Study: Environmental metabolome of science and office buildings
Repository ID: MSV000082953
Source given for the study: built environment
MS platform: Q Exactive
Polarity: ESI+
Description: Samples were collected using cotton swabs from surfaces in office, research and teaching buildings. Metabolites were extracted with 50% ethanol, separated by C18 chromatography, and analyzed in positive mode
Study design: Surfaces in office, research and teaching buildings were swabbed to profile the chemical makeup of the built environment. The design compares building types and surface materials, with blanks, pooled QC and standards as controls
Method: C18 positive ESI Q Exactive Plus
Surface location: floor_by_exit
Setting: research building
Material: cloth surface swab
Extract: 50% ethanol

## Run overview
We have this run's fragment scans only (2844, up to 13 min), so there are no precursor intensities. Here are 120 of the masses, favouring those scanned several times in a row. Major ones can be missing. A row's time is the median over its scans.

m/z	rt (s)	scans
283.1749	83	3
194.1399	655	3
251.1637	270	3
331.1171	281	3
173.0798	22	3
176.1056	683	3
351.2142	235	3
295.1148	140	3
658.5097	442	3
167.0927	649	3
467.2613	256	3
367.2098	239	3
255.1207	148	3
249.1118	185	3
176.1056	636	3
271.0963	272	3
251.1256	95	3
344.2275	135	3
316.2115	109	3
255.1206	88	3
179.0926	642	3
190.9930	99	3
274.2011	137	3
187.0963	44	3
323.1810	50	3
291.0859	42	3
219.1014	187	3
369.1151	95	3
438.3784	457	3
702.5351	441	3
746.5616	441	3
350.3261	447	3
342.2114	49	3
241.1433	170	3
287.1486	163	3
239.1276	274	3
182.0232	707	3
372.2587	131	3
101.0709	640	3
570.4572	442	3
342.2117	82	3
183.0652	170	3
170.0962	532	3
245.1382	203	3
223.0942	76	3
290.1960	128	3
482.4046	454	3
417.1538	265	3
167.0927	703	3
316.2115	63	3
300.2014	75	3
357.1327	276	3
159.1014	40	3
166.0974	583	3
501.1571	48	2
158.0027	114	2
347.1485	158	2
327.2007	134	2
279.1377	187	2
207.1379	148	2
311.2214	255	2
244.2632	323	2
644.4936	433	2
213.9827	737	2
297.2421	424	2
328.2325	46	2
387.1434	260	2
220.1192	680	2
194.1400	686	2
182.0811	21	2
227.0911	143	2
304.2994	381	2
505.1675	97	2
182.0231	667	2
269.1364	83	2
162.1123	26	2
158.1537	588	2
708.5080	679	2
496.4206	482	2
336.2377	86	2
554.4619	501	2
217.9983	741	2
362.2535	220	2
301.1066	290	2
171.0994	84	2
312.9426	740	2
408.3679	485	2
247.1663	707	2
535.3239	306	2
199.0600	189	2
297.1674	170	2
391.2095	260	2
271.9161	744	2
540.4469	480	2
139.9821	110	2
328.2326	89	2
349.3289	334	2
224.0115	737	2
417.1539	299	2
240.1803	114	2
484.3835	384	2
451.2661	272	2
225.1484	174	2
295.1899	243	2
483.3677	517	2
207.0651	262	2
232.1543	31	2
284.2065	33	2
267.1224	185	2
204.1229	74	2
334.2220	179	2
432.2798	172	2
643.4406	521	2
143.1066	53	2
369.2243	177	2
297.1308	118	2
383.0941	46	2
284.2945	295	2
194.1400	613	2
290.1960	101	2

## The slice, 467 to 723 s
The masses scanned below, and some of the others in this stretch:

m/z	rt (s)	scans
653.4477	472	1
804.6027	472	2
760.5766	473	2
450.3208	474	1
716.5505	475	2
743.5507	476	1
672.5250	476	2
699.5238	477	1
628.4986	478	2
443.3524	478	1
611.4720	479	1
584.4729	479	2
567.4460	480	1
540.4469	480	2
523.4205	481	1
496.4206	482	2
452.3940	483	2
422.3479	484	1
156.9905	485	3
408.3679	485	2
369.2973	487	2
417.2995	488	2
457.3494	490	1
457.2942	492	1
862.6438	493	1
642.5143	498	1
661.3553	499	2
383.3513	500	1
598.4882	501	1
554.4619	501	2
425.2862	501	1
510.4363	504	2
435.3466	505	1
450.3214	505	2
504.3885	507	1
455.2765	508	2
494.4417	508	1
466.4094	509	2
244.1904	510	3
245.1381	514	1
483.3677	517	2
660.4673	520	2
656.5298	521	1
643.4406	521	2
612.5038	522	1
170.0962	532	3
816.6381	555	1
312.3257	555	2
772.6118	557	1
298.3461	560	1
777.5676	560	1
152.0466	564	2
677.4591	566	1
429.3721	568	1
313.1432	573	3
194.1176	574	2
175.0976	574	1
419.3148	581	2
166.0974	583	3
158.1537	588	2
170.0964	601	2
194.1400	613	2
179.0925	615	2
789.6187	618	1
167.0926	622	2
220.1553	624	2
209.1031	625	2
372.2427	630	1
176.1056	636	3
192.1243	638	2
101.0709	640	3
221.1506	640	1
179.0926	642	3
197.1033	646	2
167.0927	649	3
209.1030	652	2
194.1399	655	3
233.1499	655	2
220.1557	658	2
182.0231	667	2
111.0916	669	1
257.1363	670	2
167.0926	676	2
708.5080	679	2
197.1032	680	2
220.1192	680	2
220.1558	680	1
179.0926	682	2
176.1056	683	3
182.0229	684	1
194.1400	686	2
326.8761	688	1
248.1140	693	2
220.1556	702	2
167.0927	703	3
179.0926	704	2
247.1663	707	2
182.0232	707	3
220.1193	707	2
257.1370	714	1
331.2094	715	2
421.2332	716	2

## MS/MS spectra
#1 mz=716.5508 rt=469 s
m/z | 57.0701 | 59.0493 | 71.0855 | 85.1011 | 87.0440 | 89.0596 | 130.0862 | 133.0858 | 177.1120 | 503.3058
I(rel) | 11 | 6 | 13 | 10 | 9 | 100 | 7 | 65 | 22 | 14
C36H78NO12+; most likely C36H74O12 as [M+NH4]+. No structure assigned. Class: Organooxygen compounds.
Chance of each structure for C36H74O12 [M+NH4]+: CCCCCCCCCCCCCCOCCOCCOCCOCCOCCOCCOCCOCCOCCOCCOCCO, p=0.46 | other, p=0.54
Assigned peaks: 503.3058 C22H47O12+ | 177.1120 C8H17O4+ | 133.0858 C6H13O3+ | 89.0596 C4H9O2+ | 87.0440 C4H7O2+ | 85.1011 C6H13+ | 71.0855 C5H11+ | 59.0493 C3H7O+ | 57.0701 C4H9+

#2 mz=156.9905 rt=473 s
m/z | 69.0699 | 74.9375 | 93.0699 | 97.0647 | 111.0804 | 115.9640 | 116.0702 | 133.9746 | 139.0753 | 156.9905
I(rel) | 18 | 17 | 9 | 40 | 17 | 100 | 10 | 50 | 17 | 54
No annotation.

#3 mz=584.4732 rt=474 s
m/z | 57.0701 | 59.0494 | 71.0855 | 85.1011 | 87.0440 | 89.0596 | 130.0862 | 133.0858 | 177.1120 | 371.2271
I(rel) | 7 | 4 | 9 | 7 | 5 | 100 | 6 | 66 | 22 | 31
[M+NH4]+ of C30H62O9; a weak lead is CCCCCCCCCCCCCCOCCOCCOCCOCCOCCOCCOCCOCCO or something close to it. Class: Organooxygen compounds.
Assigned peaks: 371.2271 C16H35O9+ | 177.1120 C8H17O4+ | 133.0858 C6H13O3+ | 89.0596 C4H9O2+ | 87.0440 C4H7O2+ | 85.1011 C6H13+ | 71.0855 C5H11+ | 57.0701 C4H9+

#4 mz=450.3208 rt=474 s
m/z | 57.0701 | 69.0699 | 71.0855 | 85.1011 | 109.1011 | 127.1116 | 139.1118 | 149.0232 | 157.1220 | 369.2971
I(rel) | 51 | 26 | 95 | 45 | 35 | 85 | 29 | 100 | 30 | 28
Tentative composition C26H44NO5+.
Assigned peaks: 157.1220 C9H17O2+ | 149.0232 C8H5O3+ | 139.1118 C9H15O+ | 127.1116 C8H15O+ | 109.1011 C8H13+ | 85.1011 C6H13+ | 71.0855 C5H11+ | 69.0699 C5H9+ | 57.0701 C4H9+

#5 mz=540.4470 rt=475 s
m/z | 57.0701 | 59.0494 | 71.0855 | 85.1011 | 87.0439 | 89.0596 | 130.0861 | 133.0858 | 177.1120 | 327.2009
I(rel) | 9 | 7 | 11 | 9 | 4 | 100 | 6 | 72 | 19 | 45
[M+NH4]+ of C28H58O8; a weak lead is CCCCCCCCCCCCCCOCCOCCOCCOCCOCCOCCOCCO or something close to it. Class: Organooxygen compounds.
Assigned peaks: 327.2009 C14H31O8+ | 85.1011 C6H13+ | 71.0855 C5H11+ | 59.0494 C3H7O+ | 57.0701 C4H9+

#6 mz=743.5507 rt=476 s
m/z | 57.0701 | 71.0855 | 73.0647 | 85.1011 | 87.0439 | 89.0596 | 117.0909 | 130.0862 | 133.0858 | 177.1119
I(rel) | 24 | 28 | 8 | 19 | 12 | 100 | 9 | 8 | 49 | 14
Composition C38H79O13+; not identified further. Class: Organooxygen compounds.
Assigned peaks: 177.1119 C8H17O4+ | 133.0858 C6H13O3+ | 117.0909 C6H13O2+ | 89.0596 C4H9O2+ | 87.0439 C4H7O2+ | 85.1011 C6H13+ | 73.0647 C4H9O+ | 71.0855 C5H11+ | 57.0701 C4H9+

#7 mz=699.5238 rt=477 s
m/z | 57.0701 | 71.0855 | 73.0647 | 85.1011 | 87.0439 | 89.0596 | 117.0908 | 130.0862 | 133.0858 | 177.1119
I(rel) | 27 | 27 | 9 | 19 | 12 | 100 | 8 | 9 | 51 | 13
Elutes with scan 1, and together they fit one molecule, C36H74O12, as [M+NH4]+ there and [M+H]+ here. [M+H]+ of C36H74O12; a weak lead is CCCCCCCCCCCCCCOCCOCCOCCOCCOCCOCCOCCOCCOCCOCCOCCO or something close to it. Class: Organooxygen compounds.
Assigned peaks: 177.1119 C8H17O4+ | 133.0858 C6H13O3+ | 117.0908 C6H13O2+ | 89.0596 C4H9O2+ | 87.0439 C4H7O2+ | 85.1011 C6H13+ | 73.0647 C4H9O+ | 71.0855 C5H11+ | 57.0701 C4H9+

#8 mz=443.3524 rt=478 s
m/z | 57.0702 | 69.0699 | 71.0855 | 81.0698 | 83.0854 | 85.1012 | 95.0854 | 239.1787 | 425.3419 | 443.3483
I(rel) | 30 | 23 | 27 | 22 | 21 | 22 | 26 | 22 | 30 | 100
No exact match. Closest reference: cholestan-6-oxo-3,5-diol (LMST01010126), CC(C)CCCC(C)C1CCC2C3CC(=O)C4(O)CC(O)CCC4(C)C3CCC12C ([M+H-H2O]+ 401.3414), shifted by +42.0106 (+C2H2O). Ion formula C29H47O3+. The formula is firmer than the structure.
Assigned peaks: 443.3483 C29H47O3+ precursor | 425.3419 C29H45O2+ (H2O lost) | 95.0854 C7H11+ | 83.0854 C6H11+ | 81.0698 C6H9+ | 71.0855 C5H11+ | 69.0699 C5H9+ | 57.0702 C4H9+

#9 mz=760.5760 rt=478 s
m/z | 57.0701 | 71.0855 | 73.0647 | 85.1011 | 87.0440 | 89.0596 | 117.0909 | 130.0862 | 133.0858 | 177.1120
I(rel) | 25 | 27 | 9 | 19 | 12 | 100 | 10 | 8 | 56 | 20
[M+NH4]+ of C38H78O13; a weak lead is CCCCCCCCCCCCCCOCCOCCOCCOCCOCCOCCOCCOCCOCCOCCOCCOCCO or something close to it. Class: Organooxygen compounds.
Assigned peaks: 177.1120 C8H17O4+ | 133.0858 C6H13O3+ | 117.0909 C6H13O2+ | 89.0596 C4H9O2+ | 87.0440 C4H7O2+ | 85.1011 C6H13+ | 73.0647 C4H9O+ | 71.0855 C5H11+ | 57.0701 C4H9+

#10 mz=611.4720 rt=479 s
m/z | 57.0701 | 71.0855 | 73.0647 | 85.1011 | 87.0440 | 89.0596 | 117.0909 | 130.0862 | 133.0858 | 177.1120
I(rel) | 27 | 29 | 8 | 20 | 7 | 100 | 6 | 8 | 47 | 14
[M+H]+ of C32H66O10; a weak lead is CCCCCCCCCCCCCCOCCOCCOCCOCCOCCOCCOCCOCCOCCO or something close to it. Class: Organooxygen compounds.
Assigned peaks: 177.1120 C8H17O4+ | 133.0858 C6H13O3+ | 117.0909 C6H13O2+ | 89.0596 C4H9O2+ | 87.0440 C4H7O2+ | 85.1011 C6H13+ | 73.0647 C4H9O+ | 71.0855 C5H11+ | 57.0701 C4H9+

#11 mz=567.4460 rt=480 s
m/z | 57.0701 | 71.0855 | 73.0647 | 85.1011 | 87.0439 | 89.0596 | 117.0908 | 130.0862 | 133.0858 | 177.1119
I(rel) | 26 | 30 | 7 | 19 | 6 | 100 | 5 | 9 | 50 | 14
Elutes with scan 3, and together they fit one molecule, C30H62O9, as [M+NH4]+ there and [M+H]+ here. [M+H]+ of C30H62O9; a weak lead is CCCCCCCCCCCCCCOCCOCCOCCOCCOCCOCCOCCOCCO or something close to it. Class: Organooxygen compounds.
Assigned peaks: 177.1119 C8H17O4+ | 133.0858 C6H13O3+ | 117.0908 C6H13O2+ | 89.0596 C4H9O2+ | 87.0439 C4H7O2+ | 85.1011 C6H13+ | 73.0647 C4H9O+ | 71.0855 C5H11+ | 57.0701 C4H9+

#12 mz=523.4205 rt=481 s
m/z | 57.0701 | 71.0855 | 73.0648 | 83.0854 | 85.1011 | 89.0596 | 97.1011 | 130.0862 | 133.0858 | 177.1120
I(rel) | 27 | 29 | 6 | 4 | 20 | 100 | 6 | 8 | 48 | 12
Elutes with scan 5, and the two masses fit one molecule, C28H58O8, as [M+NH4]+ there and [M+H]+ here. So this ion is probably C28H59O8+.
Chance of each structure for C28H58O8 [M+H]+: CCCCCCCCCCCCCCOCCOCCOCCOCCOCCOCCOCCO, p=0.48 | CCCCCCCCCCCC(C)COCCOCCOCCOCCOCCOCCOCCO (in silico), p=0.03 | other, p=0.49
Assigned peaks: 97.1011 C7H13+ | 85.1011 C6H13+ | 83.0854 C6H11+ | 73.0648 C4H9O+ | 71.0855 C5H11+ | 57.0701 C4H9+

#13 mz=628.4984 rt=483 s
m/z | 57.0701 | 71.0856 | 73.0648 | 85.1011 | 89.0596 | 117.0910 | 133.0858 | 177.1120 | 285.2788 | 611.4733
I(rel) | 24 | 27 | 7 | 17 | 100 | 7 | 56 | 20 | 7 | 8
Comes out with scan 10, and together they fit one molecule, C32H66O10, as [M+H]+ there and [M+NH4]+ here. That would make the ion C32H70NO10+.
Assigned peaks: 611.4733 C32H67O10+ (NH3 lost) | 285.2788 C18H37O2+ | 177.1120 C8H17O4+ | 133.0858 C6H13O3+ | 117.0910 C6H13O2+ | 89.0596 C4H9O2+ | 85.1011 C6H13+ | 73.0648 C4H9O+ | 71.0856 C5H11+ | 57.0701 C4H9+

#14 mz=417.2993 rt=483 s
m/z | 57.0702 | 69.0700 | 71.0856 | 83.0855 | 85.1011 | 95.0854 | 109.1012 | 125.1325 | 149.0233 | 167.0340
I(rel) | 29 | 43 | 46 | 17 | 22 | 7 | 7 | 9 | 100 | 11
Tentative composition C26H41O4+.
Assigned peaks: 167.0340 C8H7O4+ | 149.0233 C8H5O3+ | 125.1325 C9H17+ | 109.1012 C8H13+ | 95.0854 C7H11+ | 85.1011 C6H13+ | 83.0855 C6H11+ | 71.0856 C5H11+ | 69.0700 C5H9+ | 57.0702 C4H9+

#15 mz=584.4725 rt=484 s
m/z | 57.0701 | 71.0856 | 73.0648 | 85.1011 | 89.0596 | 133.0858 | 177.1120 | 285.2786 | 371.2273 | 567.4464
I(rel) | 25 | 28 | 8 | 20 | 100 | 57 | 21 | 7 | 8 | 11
Composition C30H66NO9+; not identified further. Class: Organooxygen compounds.
Assigned peaks: 567.4464 C30H63O9+ (NH3 lost) | 371.2273 C16H35O9+ | 285.2786 C18H37O2+ | 177.1120 C8H17O4+ | 133.0858 C6H13O3+ | 89.0596 C4H9O2+ | 85.1011 C6H13+ | 73.0648 C4H9O+ | 71.0856 C5H11+ | 57.0701 C4H9+

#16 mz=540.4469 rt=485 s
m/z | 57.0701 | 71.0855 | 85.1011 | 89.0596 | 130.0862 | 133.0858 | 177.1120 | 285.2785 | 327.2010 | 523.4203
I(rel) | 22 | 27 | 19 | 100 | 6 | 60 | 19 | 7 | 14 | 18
C28H62NO8+; most likely C28H58O8 as [M+NH4]+. No structure assigned. Class: Organooxygen compounds.
Chance of each structure for C28H58O8 [M+NH4]+: CCCCCCCCCCCCCCOCCOCCOCCOCCOCCOCCOCCO, p=0.48 | other, p=0.52
Assigned peaks: 523.4203 C28H59O8+ (NH3 lost) | 327.2010 C14H31O8+ | 285.2785 C18H37O2+ | 85.1011 C6H13+ | 71.0855 C5H11+ | 57.0701 C4H9+

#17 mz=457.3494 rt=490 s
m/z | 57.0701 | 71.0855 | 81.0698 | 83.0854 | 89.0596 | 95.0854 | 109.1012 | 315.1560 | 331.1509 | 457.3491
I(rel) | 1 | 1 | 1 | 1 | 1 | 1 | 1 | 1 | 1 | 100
C24H50NaO6+; most likely C24H50O6 as [M+Na]+. No structure assigned. Another ion of the same compound would help confirm this.
Assigned peaks: 457.3491 C24H50NaO6+ precursor | 109.1012 C8H13+ | 95.0854 C7H11+ | 83.0854 C6H11+ | 81.0698 C6H9+ | 71.0855 C5H11+ | 57.0701 C4H9+

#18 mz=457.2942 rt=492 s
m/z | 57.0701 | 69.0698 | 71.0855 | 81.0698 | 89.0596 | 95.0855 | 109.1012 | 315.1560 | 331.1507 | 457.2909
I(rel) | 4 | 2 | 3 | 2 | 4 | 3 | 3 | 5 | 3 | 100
Small ions: 109.1012 C8H13+, 95.0855 C7H11+, 89.0596 C4H9O2+, 81.0698 C6H9+, 71.0855 C5H11+, 69.0698 C5H9+, 57.0701 C4H9+.

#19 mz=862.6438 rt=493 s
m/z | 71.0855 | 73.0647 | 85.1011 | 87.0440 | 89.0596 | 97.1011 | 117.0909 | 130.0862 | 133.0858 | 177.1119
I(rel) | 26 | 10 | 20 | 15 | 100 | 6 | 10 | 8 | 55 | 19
C43H92NO15+; most likely C43H88O15 as [M+NH4]+. No structure assigned. Class: Organooxygen compounds.
Assigned peaks: 177.1119 C8H17O4+ | 133.0858 C6H13O3+ | 117.0909 C6H13O2+ | 97.1011 C7H13+ | 89.0596 C4H9O2+ | 87.0440 C4H7O2+ | 85.1011 C6H13+ | 73.0647 C4H9O+ | 71.0855 C5H11+

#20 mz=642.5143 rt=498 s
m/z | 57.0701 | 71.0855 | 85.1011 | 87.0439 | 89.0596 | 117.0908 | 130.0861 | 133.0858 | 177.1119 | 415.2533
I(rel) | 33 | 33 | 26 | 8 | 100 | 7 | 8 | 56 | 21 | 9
Composition C33H72NO10+; not identified further. Class: Organooxygen compounds.
Assigned peaks: 415.2533 C18H39O10+ | 177.1119 C8H17O4+ | 133.0858 C6H13O3+ | 117.0908 C6H13O2+ | 89.0596 C4H9O2+ | 87.0439 C4H7O2+ | 85.1011 C6H13+ | 71.0855 C5H11+ | 57.0701 C4H9+

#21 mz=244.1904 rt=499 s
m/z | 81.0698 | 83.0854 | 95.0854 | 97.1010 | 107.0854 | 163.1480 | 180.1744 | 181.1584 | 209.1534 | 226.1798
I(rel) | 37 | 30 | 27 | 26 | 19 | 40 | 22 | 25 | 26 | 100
Composition C13H26NO3+; not identified further. Class: Fatty Acyls.
Assigned peaks: 226.1798 C13H24NO2+ (H2O lost) | 209.1534 C13H21O2+ (H2O + NH3 lost) | 181.1584 C12H21O+ (CH5NO2 lost) | 180.1744 C12H22N+ (CH2O2 + H2O lost) | 163.1480 C12H19+ | 107.0854 C8H11+ | 97.1010 C7H13+ | 95.0854 C7H11+ | 83.0854 C6H11+ | 81.0698 C6H9+

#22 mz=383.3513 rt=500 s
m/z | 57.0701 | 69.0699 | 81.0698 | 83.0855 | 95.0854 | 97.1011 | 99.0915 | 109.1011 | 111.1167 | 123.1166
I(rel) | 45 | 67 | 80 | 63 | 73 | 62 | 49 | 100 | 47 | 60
Tentatively the lipid FA 24:1;O (C24H46O3, [M+H]+).
Assigned peaks: 123.1166 C9H15+ | 111.1167 C8H15+ | 109.1011 C8H13+ | 97.1011 C7H13+ | 95.0854 C7H11+ | 83.0855 C6H11+ | 81.0698 C6H9+ | 69.0699 C5H9+ | 57.0701 C4H9+

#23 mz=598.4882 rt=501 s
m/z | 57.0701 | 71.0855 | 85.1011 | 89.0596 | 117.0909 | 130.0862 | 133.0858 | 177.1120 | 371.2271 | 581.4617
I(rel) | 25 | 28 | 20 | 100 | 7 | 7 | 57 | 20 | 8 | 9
Composition C31H68NO9+; not identified further. Class: Organooxygen compounds.
Assigned peaks: 581.4617 C31H65O9+ (NH3 lost) | 371.2271 C16H35O9+ | 117.0909 C6H13O2+ | 85.1011 C6H13+ | 71.0855 C5H11+ | 57.0701 C4H9+

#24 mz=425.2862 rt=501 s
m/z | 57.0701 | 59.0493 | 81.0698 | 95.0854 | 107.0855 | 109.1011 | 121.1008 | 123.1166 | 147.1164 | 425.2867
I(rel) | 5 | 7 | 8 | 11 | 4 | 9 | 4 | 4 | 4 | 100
[M+Na]+ of C22H42O6, probably Triethylene glycol bis(2-ethylhexanoate), CCCCC(CC)C(=O)OCCOCCOCCOC(=O)C(CC)CCCC. Another ion of the same compound would help confirm this.
Assigned peaks: 425.2867 C22H42NaO6+ precursor | 147.1164 C11H15+ | 123.1166 C9H15+ | 121.1008 C9H13+ | 109.1011 C8H13+ | 107.0855 C8H11+ | 95.0854 C7H11+ | 81.0698 C6H9+ | 59.0493 C3H7O+ | 57.0701 C4H9+ (*CCCC)

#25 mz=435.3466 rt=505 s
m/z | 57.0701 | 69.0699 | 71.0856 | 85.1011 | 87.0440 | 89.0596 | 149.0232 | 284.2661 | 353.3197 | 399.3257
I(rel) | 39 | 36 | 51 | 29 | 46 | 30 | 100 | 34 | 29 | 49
C27H47O4+; most likely C27H46O4 as [M+H]+. No structure assigned.
Assigned peaks: 399.3257 C27H43O2+ (2 H2O lost) | 353.3197 C26H41+ | 149.0232 C8H5O3+ | 87.0440 C4H7O2+ | 85.1011 C6H13+ | 71.0856 C5H11+ | 69.0699 C5H9+ | 57.0701 C4H9+

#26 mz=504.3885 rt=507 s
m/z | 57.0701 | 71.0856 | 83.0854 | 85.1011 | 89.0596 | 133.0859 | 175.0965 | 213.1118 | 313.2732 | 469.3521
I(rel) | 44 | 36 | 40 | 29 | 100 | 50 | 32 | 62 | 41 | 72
Tentative composition C27H54NO7+.
Assigned peaks: 469.3521 C27H49O6+ (H2O + NH3 lost) | 313.2732 C19H37O3+ | 213.1118 C11H17O4+ | 175.0965 C8H15O4+ | 85.1011 C6H13+ | 83.0854 C6H11+ | 71.0856 C5H11+ | 57.0701 C4H9+

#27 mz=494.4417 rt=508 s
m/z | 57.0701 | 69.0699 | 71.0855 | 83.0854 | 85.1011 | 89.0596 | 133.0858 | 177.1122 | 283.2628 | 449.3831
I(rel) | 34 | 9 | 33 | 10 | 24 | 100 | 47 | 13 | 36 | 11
C27H60NO6+; most likely C27H56O6 as [M+NH4]+. No structure assigned. Class: Organooxygen compounds. This scan alone may not settle the call.
Chance of each structure for C27H56O6 [M+NH4]+: CCCCCCCCCCCCCCCCCOCCOCCOCCOCCOCCO, p=0.42 | other, p=0.58
Assigned peaks: 449.3831 C25H53O6+ (C2H7N lost) | 85.1011 C6H13+ | 83.0854 C6H11+ | 71.0855 C5H11+ | 69.0699 C5H9+ | 57.0701 C4H9+

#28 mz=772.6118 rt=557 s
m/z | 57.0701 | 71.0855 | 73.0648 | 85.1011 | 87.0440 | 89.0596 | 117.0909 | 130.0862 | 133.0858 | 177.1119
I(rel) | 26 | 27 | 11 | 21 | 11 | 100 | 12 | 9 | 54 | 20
[M+NH4]+ of C40H82O12; a weak lead is CCCCCCCCCCCCCCCCCCOCCOCCOCCOCCOCCOCCOCCOCCOCCOCCOCCO or something close to it. Class: Organooxygen compounds.
Assigned peaks: 177.1119 C8H17O4+ | 133.0858 C6H13O3+ | 117.0909 C6H13O2+ | 89.0596 C4H9O2+ | 87.0440 C4H7O2+ | 85.1011 C6H13+ | 73.0648 C4H9O+ | 71.0855 C5H11+ | 57.0701 C4H9+

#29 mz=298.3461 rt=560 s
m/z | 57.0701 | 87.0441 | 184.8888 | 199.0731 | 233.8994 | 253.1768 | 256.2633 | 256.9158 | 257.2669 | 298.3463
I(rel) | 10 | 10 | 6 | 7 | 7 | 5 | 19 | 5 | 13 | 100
Tentative composition C20H44N+. This scan alone may not settle the call.

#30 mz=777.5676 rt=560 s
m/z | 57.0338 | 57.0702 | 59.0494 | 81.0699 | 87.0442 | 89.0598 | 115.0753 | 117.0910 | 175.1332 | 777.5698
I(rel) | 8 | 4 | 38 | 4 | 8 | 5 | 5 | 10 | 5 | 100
Appears at about the same time as scan 28, and the two masses fit one molecule, C40H82O12, as [M+NH4]+ there and [M+Na]+ here. So this ion is probably C40H82NaO12+.
Assigned peaks: 777.5698 C40H82NaO12+ precursor | 175.1332 C9H19O3+ | 117.0910 C6H13O2+ | 115.0753 C6H11O2+ | 89.0598 C4H9O2+ | 87.0442 C4H7O2+ | 81.0699 C6H9+ | 59.0494 C3H7O+ | 57.0702 C4H9+ | 57.0338 C3H5O+

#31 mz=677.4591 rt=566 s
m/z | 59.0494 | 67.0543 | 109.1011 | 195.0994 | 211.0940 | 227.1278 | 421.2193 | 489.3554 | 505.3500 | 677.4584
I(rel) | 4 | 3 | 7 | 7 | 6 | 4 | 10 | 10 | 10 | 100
Tentative composition C37H66NaO9+.
Assigned peaks: 677.4584 C37H66NaO9+ precursor | 505.3500 C28H50NaO6+ | 421.2193 C21H34NaO7+ | 227.1278 C12H19O4+ | 211.0940 C9H16NaO4+ | 195.0994 C9H16NaO3+ | 109.1011 C8H13+ | 67.0543 C5H7+ | 59.0494 C3H7O+

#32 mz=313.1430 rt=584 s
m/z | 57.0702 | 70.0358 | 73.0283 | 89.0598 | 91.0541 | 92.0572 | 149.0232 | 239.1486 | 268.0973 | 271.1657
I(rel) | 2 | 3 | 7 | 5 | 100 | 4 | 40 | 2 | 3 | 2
[M+H]+ of C19H20O4; a weak lead is Benzyl butyl phthalate, CCCCOC(=O)c1ccccc1C(=O)OCc1ccccc1 or something close to it. Class: Benzene and substituted derivatives.
Assigned peaks: 149.0232 C8H5O3+ | 91.0541 C7H7+ | 73.0283 C3H5O2+

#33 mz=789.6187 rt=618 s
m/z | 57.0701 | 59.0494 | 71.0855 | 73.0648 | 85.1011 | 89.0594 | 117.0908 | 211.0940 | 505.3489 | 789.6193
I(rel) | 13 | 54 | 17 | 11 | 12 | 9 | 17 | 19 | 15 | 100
Tentative composition C46H86NaO8+.
Assigned peaks: 789.6193 C46H86NaO8+ precursor | 505.3489 C28H50NaO6+ | 211.0940 C9H16NaO4+ | 117.0908 C6H13O2+ | 85.1011 C6H13+ | 73.0648 C4H9O+ | 71.0855 C5H11+ | 59.0494 C3H7O+ | 57.0701 C4H9+

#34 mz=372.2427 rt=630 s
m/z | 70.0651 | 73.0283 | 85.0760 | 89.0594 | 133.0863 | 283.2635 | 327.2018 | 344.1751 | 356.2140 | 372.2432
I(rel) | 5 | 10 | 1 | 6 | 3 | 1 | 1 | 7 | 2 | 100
Tentative composition C25H30N3+.

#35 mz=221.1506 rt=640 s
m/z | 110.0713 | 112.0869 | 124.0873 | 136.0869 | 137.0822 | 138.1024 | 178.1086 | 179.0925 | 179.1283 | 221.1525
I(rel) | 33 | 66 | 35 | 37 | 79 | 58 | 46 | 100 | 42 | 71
Small ions: 138.1024 C7H12N3+, 137.0822 C6H9N4+, 136.0869 C7H10N3+, 124.0873 C6H10N3+, 112.0869 C5H10N3+, 110.0713 C5H8N3+.

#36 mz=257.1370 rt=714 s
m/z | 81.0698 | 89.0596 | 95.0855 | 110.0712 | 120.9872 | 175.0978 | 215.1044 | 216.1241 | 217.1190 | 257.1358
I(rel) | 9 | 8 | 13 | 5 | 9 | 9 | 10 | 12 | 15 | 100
Precursor loses C6H10O5 to 95.0855. Small ions: 110.0712 C5H8N3+, 95.0855 C7H11+, 89.0596 C4H9O2+, 81.0698 C6H9+.

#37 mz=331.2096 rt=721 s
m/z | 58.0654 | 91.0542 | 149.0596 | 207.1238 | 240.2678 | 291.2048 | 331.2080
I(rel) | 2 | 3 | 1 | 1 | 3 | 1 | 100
Small ions: 91.0542 C7H7+, 58.0654 C3H8N+.

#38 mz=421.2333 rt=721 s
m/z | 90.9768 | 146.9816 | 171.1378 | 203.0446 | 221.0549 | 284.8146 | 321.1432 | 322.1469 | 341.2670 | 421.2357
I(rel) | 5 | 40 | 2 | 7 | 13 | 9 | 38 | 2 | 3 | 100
Candidate ion formulas, none certain: C18H39NaO7P+ 0.41. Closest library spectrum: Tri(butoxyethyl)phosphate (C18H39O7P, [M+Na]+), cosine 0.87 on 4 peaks; too weak to name it.

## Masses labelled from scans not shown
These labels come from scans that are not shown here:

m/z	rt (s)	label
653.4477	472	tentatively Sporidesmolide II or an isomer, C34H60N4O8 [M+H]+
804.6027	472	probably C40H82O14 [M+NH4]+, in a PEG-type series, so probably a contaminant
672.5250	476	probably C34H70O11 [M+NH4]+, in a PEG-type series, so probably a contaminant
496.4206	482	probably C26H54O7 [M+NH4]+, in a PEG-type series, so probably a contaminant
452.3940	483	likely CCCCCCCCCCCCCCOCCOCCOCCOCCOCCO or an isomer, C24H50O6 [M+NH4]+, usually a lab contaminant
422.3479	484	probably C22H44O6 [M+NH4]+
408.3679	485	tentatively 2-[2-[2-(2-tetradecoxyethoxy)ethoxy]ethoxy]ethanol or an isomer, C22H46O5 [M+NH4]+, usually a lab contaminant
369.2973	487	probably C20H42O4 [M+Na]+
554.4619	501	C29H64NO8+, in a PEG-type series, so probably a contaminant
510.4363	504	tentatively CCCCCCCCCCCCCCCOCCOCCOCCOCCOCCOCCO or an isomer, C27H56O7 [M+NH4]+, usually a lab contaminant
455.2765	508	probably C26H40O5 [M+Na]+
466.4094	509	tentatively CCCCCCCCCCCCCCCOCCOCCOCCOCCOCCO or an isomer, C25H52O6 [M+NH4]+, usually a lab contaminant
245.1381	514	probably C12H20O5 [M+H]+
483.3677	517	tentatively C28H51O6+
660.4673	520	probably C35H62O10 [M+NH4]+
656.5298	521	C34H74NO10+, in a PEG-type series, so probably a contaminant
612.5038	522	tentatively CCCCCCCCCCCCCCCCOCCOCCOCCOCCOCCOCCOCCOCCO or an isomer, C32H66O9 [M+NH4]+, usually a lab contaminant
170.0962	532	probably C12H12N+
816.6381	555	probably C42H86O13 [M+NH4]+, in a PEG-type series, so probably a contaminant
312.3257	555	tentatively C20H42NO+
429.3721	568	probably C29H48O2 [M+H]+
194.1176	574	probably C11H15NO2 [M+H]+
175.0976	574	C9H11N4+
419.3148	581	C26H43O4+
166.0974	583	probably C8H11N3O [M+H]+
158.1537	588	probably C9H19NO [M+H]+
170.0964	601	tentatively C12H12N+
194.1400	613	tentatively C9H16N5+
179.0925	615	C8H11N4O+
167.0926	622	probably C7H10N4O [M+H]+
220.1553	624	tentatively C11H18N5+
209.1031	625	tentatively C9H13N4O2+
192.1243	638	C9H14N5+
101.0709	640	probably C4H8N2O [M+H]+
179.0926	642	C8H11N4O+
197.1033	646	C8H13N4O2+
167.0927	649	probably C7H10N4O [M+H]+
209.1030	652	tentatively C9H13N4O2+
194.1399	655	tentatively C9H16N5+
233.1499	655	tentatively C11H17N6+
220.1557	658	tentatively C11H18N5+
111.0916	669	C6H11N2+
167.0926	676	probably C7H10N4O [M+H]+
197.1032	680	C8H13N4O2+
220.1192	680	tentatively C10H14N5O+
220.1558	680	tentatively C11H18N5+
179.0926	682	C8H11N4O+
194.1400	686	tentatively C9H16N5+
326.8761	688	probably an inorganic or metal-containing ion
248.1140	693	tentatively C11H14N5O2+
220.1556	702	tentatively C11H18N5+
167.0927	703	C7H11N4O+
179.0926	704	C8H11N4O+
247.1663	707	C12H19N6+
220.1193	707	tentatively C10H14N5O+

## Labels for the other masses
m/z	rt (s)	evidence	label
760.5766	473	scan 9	tentatively CCCCCCCCCCCCCCOCCOCCOCCOCCOCCOCCOCCOCCOCCOCCOCCOCCO or an isomer, C38H78O13 [M+NH4]+, usually a lab contaminant
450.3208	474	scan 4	tentatively C26H44NO5+
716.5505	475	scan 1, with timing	probably [M+NH4]+ of the molecule that gives 699.5238 (C36H74O12), usually a lab contaminant
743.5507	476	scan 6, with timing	probably [M+H]+ of the molecule that gives 760.5766 (C38H78O13), usually a lab contaminant
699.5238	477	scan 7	tentatively CCCCCCCCCCCCCCOCCOCCOCCOCCOCCOCCOCCOCCOCCOCCOCCO or an isomer, C36H74O12 [M+H]+, usually a lab contaminant
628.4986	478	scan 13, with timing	probably [M+NH4]+ of the molecule that gives 611.4720 (tentatively CCCCCCCCCCCCCCOCCOCCOCCOCCOCCOCCOCCOCCOCCO or an isomer), usually a lab contaminant
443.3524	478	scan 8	C29H47O3+
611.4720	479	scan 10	tentatively CCCCCCCCCCCCCCOCCOCCOCCOCCOCCOCCOCCOCCOCCO or an isomer, C32H66O10 [M+H]+, usually a lab contaminant
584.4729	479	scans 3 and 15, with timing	probably [M+NH4]+ of the molecule that gives 567.4460 (tentatively CCCCCCCCCCCCCCOCCOCCOCCOCCOCCOCCOCCOCCO or an isomer), usually a lab contaminant
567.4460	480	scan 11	tentatively CCCCCCCCCCCCCCOCCOCCOCCOCCOCCOCCOCCOCCO or an isomer, C30H62O9 [M+H]+, usually a lab contaminant
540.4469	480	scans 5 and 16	tentatively CCCCCCCCCCCCCCOCCOCCOCCOCCOCCOCCOCCO or an isomer, C28H58O8 [M+NH4]+, usually a lab contaminant
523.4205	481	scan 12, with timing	probably [M+H]+ of the molecule that gives 540.4469 (tentatively CCCCCCCCCCCCCCOCCOCCOCCOCCOCCOCCOCCO or an isomer), usually a lab contaminant
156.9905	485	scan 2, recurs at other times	unknown (perhaps background, or a peak's tail)
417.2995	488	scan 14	tentatively C26H41O4+
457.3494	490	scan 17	probably C24H50O6 [M+Na]+
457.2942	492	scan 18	unknown
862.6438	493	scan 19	probably C43H88O15 [M+NH4]+, in a PEG-type series, so probably a contaminant
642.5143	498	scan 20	C33H72NO10+, in a PEG-type series, so probably a contaminant
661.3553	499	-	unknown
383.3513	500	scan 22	tentatively FA 24:1;O, C24H46O3 [M+H]+
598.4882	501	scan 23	C31H68NO9+, in a PEG-type series, so probably a contaminant
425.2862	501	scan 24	likely Triethylene glycol bis(2-ethylhexanoate), C22H42O6 [M+Na]+, usually a lab contaminant
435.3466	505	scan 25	probably C27H46O4 [M+H]+
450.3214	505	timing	probably [M+NH4]+ of the molecule that gives 455.2765 (C26H40O5)
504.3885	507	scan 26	tentatively C27H54NO7+
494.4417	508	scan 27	probably C27H56O6 [M+NH4]+
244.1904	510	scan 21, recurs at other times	C13H26NO3+ (perhaps background, or a peak's tail)
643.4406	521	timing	probably [M+H]+ of the molecule that gives 660.4673 (C35H62O10)
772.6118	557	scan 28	tentatively CCCCCCCCCCCCCCCCCCOCCOCCOCCOCCOCCOCCOCCOCCOCCOCCOCCO or an isomer, C40H82O12 [M+NH4]+, usually a lab contaminant
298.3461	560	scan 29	tentatively C20H44N+
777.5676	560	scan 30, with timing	probably [M+Na]+ of the molecule that gives 772.6118 (C40H82O12), usually a lab contaminant
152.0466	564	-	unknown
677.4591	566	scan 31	tentatively C37H66NaO9+
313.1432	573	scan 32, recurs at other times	tentatively Benzyl butyl phthalate or an isomer, C19H20O4 [M+H]+, usually a lab contaminant (perhaps background, or a peak's tail)
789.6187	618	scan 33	tentatively C46H86NaO8+
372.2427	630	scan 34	tentatively C25H30N3+
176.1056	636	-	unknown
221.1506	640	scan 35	unknown
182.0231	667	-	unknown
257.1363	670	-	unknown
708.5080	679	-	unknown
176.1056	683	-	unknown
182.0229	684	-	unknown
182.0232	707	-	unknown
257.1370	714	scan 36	unknown
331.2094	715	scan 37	unknown
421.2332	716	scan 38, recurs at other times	unknown (perhaps background, or a peak's tail)

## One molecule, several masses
- At 473 s, 2 masses probably come from one molecule, tentatively CCCCCCCCCCCCCCOCCOCCOCCOCCOCCOCCOCCOCCOCCOCCOCCOCCO or an isomer (C38H78O13), usually a lab contaminant: 760.5766 [M+NH4]+ and 743.5507 [M+H]+.
- At 477 s, 2 masses probably come from one molecule, tentatively CCCCCCCCCCCCCCOCCOCCOCCOCCOCCOCCOCCOCCOCCOCCOCCO or an isomer (C36H74O12), usually a lab contaminant: 699.5238 [M+H]+ and 716.5505 [M+NH4]+.
- At 479 s, 2 masses probably come from one molecule, tentatively CCCCCCCCCCCCCCOCCOCCOCCOCCOCCOCCOCCOCCOCCO or an isomer (C32H66O10), usually a lab contaminant: 611.4720 [M+H]+ and 628.4986 [M+NH4]+.
- At 480 s, 2 masses probably come from one molecule, tentatively CCCCCCCCCCCCCCOCCOCCOCCOCCOCCOCCOCCOCCO or an isomer (C30H62O9), usually a lab contaminant: 567.4460 [M+H]+ and 584.4729 [M+NH4]+.
- At 480 s, 2 masses probably come from one molecule, tentatively CCCCCCCCCCCCCCOCCOCCOCCOCCOCCOCCOCCO or an isomer (C28H58O8), usually a lab contaminant: 540.4469 [M+NH4]+ and 523.4205 [M+H]+.
- At 508 s, 2 masses probably come from one molecule, C26H40O5: 455.2765 [M+Na]+ and 450.3214 [M+NH4]+.
- At 520 s, 2 masses probably come from one molecule, C35H62O10: 660.4673 [M+NH4]+ and 643.4406 [M+H]+.
- At 557 s, 2 masses probably come from one molecule, tentatively CCCCCCCCCCCCCCCCCCOCCOCCOCCOCCOCCOCCOCCOCCOCCOCCOCCO or an isomer (C40H82O12), usually a lab contaminant: 772.6118 [M+NH4]+ and 777.5676 [M+Na]+.